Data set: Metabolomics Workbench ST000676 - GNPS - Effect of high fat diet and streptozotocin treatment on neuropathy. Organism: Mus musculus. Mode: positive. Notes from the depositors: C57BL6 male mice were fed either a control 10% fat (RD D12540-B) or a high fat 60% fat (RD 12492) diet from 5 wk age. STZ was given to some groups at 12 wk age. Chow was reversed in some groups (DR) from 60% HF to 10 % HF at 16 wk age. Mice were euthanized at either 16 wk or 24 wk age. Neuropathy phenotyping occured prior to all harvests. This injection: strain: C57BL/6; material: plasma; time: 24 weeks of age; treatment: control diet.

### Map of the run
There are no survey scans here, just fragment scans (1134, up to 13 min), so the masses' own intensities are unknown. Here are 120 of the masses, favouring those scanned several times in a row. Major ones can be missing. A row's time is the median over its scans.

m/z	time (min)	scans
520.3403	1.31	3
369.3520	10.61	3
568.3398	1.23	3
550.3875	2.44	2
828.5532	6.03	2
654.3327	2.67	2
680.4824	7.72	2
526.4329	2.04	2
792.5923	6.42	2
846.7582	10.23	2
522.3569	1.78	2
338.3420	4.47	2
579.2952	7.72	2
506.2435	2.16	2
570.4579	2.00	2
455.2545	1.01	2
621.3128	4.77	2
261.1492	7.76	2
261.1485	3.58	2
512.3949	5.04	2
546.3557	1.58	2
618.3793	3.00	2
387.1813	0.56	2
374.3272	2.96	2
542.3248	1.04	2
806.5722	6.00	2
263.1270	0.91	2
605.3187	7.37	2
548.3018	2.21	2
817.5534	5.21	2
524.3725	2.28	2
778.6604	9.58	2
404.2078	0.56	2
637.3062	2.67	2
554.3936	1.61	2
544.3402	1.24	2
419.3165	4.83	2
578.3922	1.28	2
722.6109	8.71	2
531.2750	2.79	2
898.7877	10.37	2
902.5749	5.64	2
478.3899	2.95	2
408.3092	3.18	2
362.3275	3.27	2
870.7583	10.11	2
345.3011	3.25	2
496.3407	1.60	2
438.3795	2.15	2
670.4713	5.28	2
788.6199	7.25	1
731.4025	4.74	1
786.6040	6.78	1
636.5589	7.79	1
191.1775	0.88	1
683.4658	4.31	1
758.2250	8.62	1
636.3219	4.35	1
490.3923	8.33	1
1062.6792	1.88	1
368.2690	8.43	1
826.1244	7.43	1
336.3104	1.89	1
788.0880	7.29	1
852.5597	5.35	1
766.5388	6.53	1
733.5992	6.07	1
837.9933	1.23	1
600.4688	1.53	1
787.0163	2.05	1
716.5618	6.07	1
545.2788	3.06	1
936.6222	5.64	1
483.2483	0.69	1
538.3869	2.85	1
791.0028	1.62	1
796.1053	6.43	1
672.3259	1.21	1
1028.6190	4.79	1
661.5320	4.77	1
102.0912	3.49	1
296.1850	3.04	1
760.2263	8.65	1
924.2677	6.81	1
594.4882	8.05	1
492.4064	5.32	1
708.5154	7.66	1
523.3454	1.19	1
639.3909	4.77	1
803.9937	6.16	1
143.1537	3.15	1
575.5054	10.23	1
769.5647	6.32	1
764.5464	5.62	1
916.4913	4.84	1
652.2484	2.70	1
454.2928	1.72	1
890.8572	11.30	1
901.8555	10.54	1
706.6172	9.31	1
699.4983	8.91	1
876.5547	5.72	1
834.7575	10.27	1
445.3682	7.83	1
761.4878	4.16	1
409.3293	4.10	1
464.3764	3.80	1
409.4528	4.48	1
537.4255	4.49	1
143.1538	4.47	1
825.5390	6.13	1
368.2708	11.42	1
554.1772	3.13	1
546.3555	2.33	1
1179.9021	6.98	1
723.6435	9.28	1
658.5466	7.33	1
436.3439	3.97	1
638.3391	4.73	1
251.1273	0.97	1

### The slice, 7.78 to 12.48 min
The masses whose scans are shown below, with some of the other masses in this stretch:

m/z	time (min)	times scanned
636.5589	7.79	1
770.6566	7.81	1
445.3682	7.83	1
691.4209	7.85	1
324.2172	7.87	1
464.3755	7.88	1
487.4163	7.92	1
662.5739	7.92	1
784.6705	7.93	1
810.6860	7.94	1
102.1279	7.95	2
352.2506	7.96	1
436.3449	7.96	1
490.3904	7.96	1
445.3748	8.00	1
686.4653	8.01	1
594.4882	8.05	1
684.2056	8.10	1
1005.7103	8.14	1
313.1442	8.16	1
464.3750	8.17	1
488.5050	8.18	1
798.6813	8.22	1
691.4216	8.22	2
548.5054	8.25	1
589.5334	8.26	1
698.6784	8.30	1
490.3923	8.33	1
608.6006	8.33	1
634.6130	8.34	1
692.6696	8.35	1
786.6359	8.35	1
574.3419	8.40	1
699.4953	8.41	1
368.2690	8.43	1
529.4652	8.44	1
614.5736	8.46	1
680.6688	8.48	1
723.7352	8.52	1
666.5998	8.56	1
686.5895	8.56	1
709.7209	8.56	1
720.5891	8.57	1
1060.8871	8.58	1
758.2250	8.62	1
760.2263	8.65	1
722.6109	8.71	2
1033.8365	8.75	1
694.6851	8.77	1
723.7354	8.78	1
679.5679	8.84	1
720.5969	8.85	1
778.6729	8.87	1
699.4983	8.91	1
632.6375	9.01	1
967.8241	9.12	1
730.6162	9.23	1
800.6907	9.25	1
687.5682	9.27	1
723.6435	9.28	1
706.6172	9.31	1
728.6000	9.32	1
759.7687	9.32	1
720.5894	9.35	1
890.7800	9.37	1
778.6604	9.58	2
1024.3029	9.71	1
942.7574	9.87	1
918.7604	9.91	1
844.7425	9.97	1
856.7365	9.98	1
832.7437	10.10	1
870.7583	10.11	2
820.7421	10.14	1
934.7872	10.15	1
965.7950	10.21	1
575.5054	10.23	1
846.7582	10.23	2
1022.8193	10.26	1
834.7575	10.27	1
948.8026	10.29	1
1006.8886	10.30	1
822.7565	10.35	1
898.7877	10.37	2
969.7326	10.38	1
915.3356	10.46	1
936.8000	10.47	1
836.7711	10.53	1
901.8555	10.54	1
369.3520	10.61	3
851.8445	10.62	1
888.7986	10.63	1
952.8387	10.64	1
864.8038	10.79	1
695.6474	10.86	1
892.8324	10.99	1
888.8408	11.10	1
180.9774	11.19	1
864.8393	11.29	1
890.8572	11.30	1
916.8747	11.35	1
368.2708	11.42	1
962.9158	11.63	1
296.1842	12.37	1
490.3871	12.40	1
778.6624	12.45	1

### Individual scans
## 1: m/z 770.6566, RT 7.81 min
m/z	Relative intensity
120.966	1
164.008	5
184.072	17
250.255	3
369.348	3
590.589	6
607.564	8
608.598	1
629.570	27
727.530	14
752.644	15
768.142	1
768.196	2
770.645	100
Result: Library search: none. No formula scored well. Losses from the precursor: H2O to 752.644, C6H12O6 to 590.589.

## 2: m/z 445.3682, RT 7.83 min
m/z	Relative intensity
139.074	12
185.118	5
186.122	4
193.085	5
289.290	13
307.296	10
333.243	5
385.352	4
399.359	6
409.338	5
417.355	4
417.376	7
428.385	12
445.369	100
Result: Composition C29H49O3+; not identified further. This scan alone may not settle the call.

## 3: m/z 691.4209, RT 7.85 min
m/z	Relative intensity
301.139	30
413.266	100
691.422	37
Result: Best ion formula, uncertain: C40H60NaO8+. This scan alone may not settle the call.
Annotated peaks:
301.139 C16H22NaO4+
691.422 precursor

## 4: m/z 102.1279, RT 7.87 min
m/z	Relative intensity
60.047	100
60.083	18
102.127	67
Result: Best ion formula, uncertain: C6H16N+.

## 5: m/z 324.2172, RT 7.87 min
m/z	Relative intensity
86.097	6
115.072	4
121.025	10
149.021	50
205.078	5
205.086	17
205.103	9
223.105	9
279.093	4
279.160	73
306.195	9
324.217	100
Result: Composition C18H30NO4+; not identified further. This scan alone may not settle the call.

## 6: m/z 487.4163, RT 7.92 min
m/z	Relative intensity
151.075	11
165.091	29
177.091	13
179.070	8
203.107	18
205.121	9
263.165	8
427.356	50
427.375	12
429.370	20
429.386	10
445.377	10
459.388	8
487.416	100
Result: Best ion formula, uncertain: C32H55O3+.
Chance of each structure for C32H54O3 [M+H]+:
21% C=CCOCc1c(O)c(C)c(C)c2c1CCC(C)(CCCC(C)CCCC(C)CCCC(C)C)O2
19% Cc1c(C)c2c(c(C)c1OCC1CO1)CCC(C)(CCCC(C)CCCC(C)CCCC(C)C)O2
8% Cc1c(C)c2c(c(C)c1O)CC(CC1CO1)C(C)(CCCC(C)CCCC(C)CCCC(C)C)O2
6% Cc1c(C)c2c(c(C)c1O)CC(OC1CC1)C(C)(CCCC(C)CCCC(C)CCCC(C)C)O2
46% other
Annotated peaks:
151.075 C9H11O2+
165.091 C10H13O2+
177.091 C11H13O2+
179.070 C10H11O3+
203.107 C13H15O2+
205.121 C13H17O2+
263.165 C16H23O3+
427.356 C29H47O2+ (loss of C3H8O)
429.370 C29H49O2+ (loss of C3H6O)
487.416 precursor

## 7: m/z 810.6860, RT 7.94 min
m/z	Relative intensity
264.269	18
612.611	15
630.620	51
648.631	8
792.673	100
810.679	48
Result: Tentatively the lipid HexCer 42:2;O2 (C48H91NO8, [M+H]+).
Annotated peaks:
264.269 C18H34N+
612.611 C42H78NO+
630.620 C42H80NO2+
648.631 C42H82NO3+
792.673 C48H90NO7+ (loss of H2O)
810.679 precursor

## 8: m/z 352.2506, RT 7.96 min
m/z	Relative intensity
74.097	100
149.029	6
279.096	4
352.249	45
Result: Composition C20H34NO4+; not identified further. This scan alone may not settle the call.
Annotated peaks:
74.097 C4H12N+
352.249 precursor

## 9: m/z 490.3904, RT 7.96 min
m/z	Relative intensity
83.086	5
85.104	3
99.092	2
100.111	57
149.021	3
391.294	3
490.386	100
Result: C30H52NO4+; most likely C30H51NO4 as [M+H]+. No structure assigned.
Annotated peaks:
83.086 C6H11+
100.111 C6H14N+
490.386 precursor

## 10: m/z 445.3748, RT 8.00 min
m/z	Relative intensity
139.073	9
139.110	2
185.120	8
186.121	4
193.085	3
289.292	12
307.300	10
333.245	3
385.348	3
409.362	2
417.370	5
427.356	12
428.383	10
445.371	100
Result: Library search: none. No formula scored well.

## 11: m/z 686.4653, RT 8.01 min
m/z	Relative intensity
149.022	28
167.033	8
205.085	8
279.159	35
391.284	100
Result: Best ion formula, uncertain: C40H64NO8+. Another ion of the same compound would help confirm this.
Annotated peaks:
149.022 C8H5O3+
167.033 C8H7O4+
205.085 C12H13O3+
279.159 C16H23O4+
391.284 C24H39O4+

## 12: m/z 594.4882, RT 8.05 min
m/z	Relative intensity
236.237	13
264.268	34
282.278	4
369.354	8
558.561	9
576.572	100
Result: Best ion formula, uncertain: C39H64NO3+. Another ion of the same compound would help confirm this. Much of the strong signal is not assigned to this ion.

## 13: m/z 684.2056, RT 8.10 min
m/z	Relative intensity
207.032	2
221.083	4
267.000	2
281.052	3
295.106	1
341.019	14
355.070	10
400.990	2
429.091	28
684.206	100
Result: Reads as siloxane background ion.

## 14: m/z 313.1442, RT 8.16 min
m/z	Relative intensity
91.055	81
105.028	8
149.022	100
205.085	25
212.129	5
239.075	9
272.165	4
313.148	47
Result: Composition C19H21O4+; not identified further. Class: Benzene and substituted derivatives. This scan alone may not settle the call.
Annotated peaks:
91.055 C7H7+
205.085 C12H13O3+

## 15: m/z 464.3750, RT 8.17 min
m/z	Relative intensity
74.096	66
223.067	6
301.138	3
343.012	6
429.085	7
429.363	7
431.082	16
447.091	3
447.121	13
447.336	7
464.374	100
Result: Best ion formula, uncertain: C28H50NO4+. This scan alone may not settle the call.
Annotated peaks:
74.096 C4H12N+
464.374 precursor

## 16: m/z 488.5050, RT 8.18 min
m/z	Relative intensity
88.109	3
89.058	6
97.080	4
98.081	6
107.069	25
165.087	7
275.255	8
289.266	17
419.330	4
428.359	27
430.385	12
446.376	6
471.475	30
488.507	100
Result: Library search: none. No formula scored well. Losses from the precursor: NH3 to 471.475. Small ions: 107.069 C4H11O3+.

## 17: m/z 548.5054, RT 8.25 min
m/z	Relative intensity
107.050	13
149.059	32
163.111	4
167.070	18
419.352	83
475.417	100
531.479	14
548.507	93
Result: [M+NH4]+ of C35H62O3; probably Irganox 1076, CCCCCCCCCCCCCCCCCCOC(=O)CCc1cc(C(C)(C)C)c(O)c(C(C)(C)C)c1 or a near isomer. Class: Fatty Acyls.
Annotated peaks:
107.050 C7H7O+
149.059 C9H9O2+
163.111 C11H15O+
167.070 C9H11O3+
419.352 C27H47O3+
475.417 C31H55O3+ (loss of C4H11N)
531.479 C35H63O3+ (loss of NH3)
548.507 precursor

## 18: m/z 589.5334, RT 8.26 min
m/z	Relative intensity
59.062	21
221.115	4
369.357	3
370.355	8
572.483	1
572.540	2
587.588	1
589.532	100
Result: Composition C37H69N2O3+; not identified further. Another ion of the same compound would help confirm this.

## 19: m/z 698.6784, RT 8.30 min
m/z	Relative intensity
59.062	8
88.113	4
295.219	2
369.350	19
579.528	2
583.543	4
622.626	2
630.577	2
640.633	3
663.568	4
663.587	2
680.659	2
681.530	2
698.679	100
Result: Best ion formula, uncertain: C47H88NO2+. This scan alone may not settle the call.
Annotated peaks:
369.350 C27H45+
583.543 C40H71O2+
622.626 C44H80N+ (loss of C3H8O2)
698.679 precursor

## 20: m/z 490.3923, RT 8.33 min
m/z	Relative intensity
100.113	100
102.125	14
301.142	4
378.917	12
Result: Best ion formula, uncertain: C30H52NO4+. Class: Steroids and steroid derivatives.
Annotated peaks:
100.113 C6H14N+

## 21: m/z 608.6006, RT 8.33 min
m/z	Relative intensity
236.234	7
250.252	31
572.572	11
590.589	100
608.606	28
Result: Tentatively the lipid Cer 39:1;O2 (C39H77NO3, [M+H]+).
Annotated peaks:
250.252 C17H32N+
590.589 C39H76NO2+ (loss of H2O)

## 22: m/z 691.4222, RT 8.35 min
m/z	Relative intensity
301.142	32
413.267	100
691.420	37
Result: Composition C40H60NaO8+; not identified further. This scan alone may not settle the call.

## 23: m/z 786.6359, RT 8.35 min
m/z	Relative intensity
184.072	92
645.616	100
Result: Best ion formula, uncertain: C45H89NO7P+. This scan alone may not settle the call.
Annotated peaks:
184.072 C5H15NO4P+
645.616 C43H81O3+

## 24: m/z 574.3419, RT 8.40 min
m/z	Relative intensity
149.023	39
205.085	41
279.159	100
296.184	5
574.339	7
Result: Best ion formula, uncertain: C32H48NO8+. Another ion of the same compound would help confirm this.
Annotated peaks:
149.023 C8H5O3+
205.085 C12H13O3+
279.159 C16H23O4+
574.339 precursor

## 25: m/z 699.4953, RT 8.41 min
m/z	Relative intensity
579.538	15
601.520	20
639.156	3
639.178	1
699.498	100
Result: C37H73NaO8P+; most likely C37H73O8P as [M+Na]+. No structure assigned. Class: Glycerophospholipids. This scan alone may not settle the call.
Annotated peaks:
601.520 C37H70NaO4+ (loss of H3PO4)
699.498 precursor

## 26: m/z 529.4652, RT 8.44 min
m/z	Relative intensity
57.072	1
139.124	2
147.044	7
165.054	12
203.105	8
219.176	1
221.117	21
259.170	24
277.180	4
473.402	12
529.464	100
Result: [M+H]+ of C35H60O3; a weak lead is CCCCCCCCCCCCCCCCCCOC(=O)C=Cc1cc(C(C)(C)C)c(O)c(C(C)(C)C)c1 or something close to it.
Annotated peaks:
147.044 C9H7O2+
165.054 C9H9O3+
203.105 C13H15O2+
221.117 C13H17O3+
259.170 C17H23O2+
277.180 C17H25O3+
473.402 C31H53O3+ (loss of C4H8)
529.464 precursor

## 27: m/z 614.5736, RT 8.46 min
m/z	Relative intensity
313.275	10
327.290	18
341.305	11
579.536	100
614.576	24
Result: Best ion formula, uncertain: C37H76NO5+.
Annotated peaks:
313.275 C19H37O3+
327.290 C20H39O3+
341.305 C21H41O3+
579.536 C37H71O4+ (loss of H2O + NH3)
614.576 precursor

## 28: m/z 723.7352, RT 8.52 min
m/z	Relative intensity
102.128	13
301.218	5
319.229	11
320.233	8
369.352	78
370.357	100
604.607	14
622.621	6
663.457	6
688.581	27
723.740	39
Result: [M+H]+ of C51H94O; a weak lead is CCCCCCCCCCCCCCCCCCCCCCCCOC1CCC2(C)C(=CCC3C2CCC2(C)C(C(C)CCCC(C)C)CCC32)C1 or something close to it.
Annotated peaks:
369.352 C27H45+
723.740 precursor

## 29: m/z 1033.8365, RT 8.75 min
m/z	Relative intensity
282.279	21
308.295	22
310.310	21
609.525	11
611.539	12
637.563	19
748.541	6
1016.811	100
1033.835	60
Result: Best ion formula, uncertain: C61H114N2O8P+.
Chance of each structure for C61H110NO8P [M+NH4]+:
14% CCC=CCC=CCC=CCC=CCC=CCCCCCCCCCCCCCCCCCCCCCC(=O)OCC(O)COP(=O)(O)OCCNC(=O)CCCCCCCCCC=CCCCCCC
12% CCCCC=CCCCCCCCCCCCCOCC(COP(=O)(O)OCCNC(=O)CCCCCCCCCC=CCCCCCC)OC(=O)CCCC=CCC=CCC=CCC=CCCCCC
74% other
Annotated peaks:
282.279 C18H36NO+
308.295 C20H38NO+
310.310 C20H40NO+
1016.811 C61H111NO8P+ (loss of NH3)
1033.835 precursor

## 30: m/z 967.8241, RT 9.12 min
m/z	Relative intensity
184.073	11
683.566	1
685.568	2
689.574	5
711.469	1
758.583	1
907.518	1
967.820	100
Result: Best ion formula, uncertain: C57H112N2O7P+.
Annotated peaks:
184.073 C5H15NO4P+
683.566 C36H80N2O7P+
967.820 precursor

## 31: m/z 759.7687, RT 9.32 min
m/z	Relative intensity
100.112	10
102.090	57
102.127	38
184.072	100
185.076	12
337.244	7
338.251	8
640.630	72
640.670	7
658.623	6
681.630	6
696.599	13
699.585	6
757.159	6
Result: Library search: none. No formula scored well. Small ions: 102.127 C6H16N+, 100.112 C6H14N+.

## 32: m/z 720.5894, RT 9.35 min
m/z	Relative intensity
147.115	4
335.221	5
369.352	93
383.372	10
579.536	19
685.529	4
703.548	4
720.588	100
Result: Tentatively CCCCCC(O)C=CC1C(=O)C=CC1CC=CCCCC(=O)OC1CCC2(C)C(=CCC3C2CCC2(C)C(C(C)CCCC(C)C)CCC32)C1 (C47H74O4, [M+NH4]+). Class: Steroids and steroid derivatives. This scan alone may not settle the call.
Chance of each structure for C47H74O4 [M+NH4]+:
56% CCCCCC(O)C=CC1C(=O)C=CC1CC=CCCCC(=O)OC1CCC2(C)C(=CCC3C2CCC2(C)C(C(C)CCCC(C)C)CCC32)C1
44% other
Annotated peaks:
335.221 C20H31O4+
369.352 C27H45+
579.536 C37H71O4+
720.588 precursor

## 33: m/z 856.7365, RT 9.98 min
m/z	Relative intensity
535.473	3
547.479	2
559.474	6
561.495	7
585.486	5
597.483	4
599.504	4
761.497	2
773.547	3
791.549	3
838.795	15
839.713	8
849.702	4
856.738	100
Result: Best ion formula, uncertain: C54H98NO6+. This scan alone may not settle the call.
Annotated peaks:
535.473 C34H63O4+
559.474 C36H63O4+
585.486 C38H65O4+
599.504 C39H67O4+
839.713 C54H95O6+ (loss of NH3)
856.738 precursor

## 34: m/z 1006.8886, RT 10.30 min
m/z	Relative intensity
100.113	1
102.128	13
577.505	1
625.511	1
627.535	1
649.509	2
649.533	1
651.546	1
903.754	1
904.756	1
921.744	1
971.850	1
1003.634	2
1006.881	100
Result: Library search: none. No formula scored well. Small ions: 102.128 C6H16N+, 100.113 C6H14N+.

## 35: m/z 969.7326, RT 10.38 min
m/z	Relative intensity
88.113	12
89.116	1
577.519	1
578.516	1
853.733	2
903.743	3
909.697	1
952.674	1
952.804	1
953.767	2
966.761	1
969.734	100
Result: Best ion formula, uncertain: C61H102KO6+. Another ion of the same compound would help confirm this.

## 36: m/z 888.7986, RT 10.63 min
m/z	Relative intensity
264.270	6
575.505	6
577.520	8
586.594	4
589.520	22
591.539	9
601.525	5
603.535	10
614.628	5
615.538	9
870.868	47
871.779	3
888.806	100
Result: Composition C56H106NO6+; not identified further. Class: Glycerolipids.
Annotated peaks:
264.270 C18H34N+
575.505 C37H67O4+
577.520 C37H69O4+
586.594 C40H76NO+
589.520 C38H69O4+
591.539 C38H71O4+
603.535 C39H71O4+
614.628 C42H80NO+
615.538 C40H71O4+
871.779 C56H103O6+ (loss of NH3)
888.806 precursor

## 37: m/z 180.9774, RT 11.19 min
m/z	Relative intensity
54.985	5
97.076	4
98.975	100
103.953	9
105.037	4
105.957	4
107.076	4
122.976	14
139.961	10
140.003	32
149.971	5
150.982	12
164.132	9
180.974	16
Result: Reads as inorganic or metal-containing ion.

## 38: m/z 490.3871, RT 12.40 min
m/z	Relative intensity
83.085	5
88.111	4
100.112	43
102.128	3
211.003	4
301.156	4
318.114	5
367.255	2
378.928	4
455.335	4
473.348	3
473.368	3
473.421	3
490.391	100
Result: Best ion formula, uncertain: C30H52NO4+. This scan alone may not settle the call.
Annotated peaks:
83.085 C6H11+
88.111 C5H14N+
100.112 C6H14N+
102.128 C6H16N+
490.391 precursor

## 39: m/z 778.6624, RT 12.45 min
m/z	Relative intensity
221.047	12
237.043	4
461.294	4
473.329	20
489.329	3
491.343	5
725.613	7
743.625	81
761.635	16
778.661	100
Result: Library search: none. No formula scored well. Losses from the precursor: NH3 to 761.635, H2O + NH3 to 743.625.

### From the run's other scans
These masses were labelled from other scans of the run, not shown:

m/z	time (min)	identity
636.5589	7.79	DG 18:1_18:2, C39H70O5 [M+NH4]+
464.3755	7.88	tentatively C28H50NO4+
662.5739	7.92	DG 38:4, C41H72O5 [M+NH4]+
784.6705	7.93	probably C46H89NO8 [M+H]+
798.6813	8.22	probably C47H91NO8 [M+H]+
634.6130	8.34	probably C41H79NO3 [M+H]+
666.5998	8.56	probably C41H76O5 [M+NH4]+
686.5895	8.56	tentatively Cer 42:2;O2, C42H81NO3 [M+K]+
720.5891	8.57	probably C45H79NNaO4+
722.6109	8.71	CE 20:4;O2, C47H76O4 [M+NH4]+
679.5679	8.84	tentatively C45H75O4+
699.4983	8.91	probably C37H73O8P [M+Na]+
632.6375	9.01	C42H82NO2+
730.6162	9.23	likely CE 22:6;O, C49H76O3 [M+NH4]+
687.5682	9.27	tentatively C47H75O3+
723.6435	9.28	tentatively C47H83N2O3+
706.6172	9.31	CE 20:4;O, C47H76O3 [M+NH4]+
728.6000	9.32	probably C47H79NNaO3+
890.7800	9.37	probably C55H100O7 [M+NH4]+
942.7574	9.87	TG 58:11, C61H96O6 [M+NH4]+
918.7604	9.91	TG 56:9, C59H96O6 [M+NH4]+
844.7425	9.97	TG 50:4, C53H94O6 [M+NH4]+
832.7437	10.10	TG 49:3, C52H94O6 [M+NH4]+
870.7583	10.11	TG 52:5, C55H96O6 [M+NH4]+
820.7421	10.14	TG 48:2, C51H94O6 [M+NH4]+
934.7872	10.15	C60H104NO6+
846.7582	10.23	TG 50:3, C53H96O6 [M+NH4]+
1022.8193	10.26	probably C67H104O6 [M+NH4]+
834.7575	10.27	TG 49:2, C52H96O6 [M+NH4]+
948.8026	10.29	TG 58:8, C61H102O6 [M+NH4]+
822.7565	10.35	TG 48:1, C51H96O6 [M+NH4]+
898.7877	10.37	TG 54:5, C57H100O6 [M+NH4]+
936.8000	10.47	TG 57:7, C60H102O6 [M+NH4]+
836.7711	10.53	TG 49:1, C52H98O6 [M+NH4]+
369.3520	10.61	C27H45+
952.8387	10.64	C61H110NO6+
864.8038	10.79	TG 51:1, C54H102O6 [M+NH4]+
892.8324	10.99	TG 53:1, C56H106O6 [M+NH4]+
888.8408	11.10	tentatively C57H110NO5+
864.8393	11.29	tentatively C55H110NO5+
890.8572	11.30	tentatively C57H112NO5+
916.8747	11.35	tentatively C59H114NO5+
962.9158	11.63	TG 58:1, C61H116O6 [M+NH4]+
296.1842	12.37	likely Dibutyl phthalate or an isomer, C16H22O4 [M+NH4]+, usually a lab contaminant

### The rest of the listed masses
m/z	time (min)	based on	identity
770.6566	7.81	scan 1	unknown
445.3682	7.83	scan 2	probably C29H49O3+
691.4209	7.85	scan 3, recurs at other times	tentatively C40H60NaO8+ (perhaps background, or a peak's tail)
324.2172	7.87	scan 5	probably C18H30NO4+
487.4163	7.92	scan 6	tentatively C32H55O3+
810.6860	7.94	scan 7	tentatively HexCer 42:2;O2, C48H91NO8 [M+H]+
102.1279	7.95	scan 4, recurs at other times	tentatively C6H16N+ (perhaps background, or a peak's tail)
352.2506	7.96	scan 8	probably C20H34NO4+
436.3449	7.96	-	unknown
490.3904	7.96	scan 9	probably C30H51NO4 [M+H]+
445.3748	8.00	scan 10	unknown
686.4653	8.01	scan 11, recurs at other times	tentatively C40H64NO8+ (perhaps background, or a peak's tail)
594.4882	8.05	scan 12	tentatively C39H64NO3+ (the spectrum may be mixed)
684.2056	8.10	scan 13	probably a siloxane background ion
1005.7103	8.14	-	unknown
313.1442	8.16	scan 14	probably C19H21O4+
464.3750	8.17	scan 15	tentatively C28H50NO4+
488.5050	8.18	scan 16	unknown
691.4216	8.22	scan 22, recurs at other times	probably C40H60NaO8+ (perhaps background, or a peak's tail)
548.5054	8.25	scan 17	likely Irganox 1076 or an isomer, C35H62O3 [M+NH4]+, usually a lab contaminant
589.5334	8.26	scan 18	probably C37H69N2O3+
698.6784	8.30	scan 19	tentatively C47H88NO2+
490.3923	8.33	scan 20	tentatively C30H52NO4+
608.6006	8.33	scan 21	tentatively Cer 39:1;O2, C39H77NO3 [M+H]+
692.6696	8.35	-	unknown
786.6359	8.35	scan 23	tentatively C45H89NO7P+
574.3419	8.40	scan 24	tentatively C32H48NO8+
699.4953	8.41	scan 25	probably C37H73O8P [M+Na]+
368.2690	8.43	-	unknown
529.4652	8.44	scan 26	tentatively CCCCCCCCCCCCCCCCCCOC(=O)C=Cc1cc(C(C)(C)C)c(O)c(C(C)(C)C)c1 or an isomer, C35H60O3 [M+H]+, usually a lab contaminant
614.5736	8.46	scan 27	tentatively C37H76NO5+
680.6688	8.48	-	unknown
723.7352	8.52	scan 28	tentatively CCCCCCCCCCCCCCCCCCCCCCCCOC1CCC2(C)C(=CCC3C2CCC2(C)C(C(C)CCCC(C)C)CCC32)C1 or an isomer, C51H94O [M+H]+
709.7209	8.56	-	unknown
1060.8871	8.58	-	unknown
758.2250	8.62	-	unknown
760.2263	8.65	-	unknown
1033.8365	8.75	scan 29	tentatively C61H114N2O8P+
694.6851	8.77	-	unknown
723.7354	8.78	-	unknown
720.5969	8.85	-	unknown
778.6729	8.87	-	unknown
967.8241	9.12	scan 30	tentatively C57H112N2O7P+
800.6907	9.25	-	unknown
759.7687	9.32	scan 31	unknown
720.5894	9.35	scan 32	tentatively CCCCCC(O)C=CC1C(=O)C=CC1CC=CCCCC(=O)OC1CCC2(C)C(=CCC3C2CCC2(C)C(C(C)CCCC(C)C)CCC32)C1, C47H74O4 [M+NH4]+
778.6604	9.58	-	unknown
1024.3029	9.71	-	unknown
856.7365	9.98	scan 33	tentatively C54H98NO6+
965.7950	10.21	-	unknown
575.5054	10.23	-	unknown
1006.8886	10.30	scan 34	unknown
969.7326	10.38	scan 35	tentatively C61H102KO6+
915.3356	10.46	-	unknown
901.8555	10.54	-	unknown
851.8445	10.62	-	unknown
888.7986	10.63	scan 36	C56H106NO6+
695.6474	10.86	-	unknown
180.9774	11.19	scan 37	probably an inorganic or metal-containing ion
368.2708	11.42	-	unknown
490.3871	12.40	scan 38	tentatively C30H52NO4+
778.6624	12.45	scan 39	unknown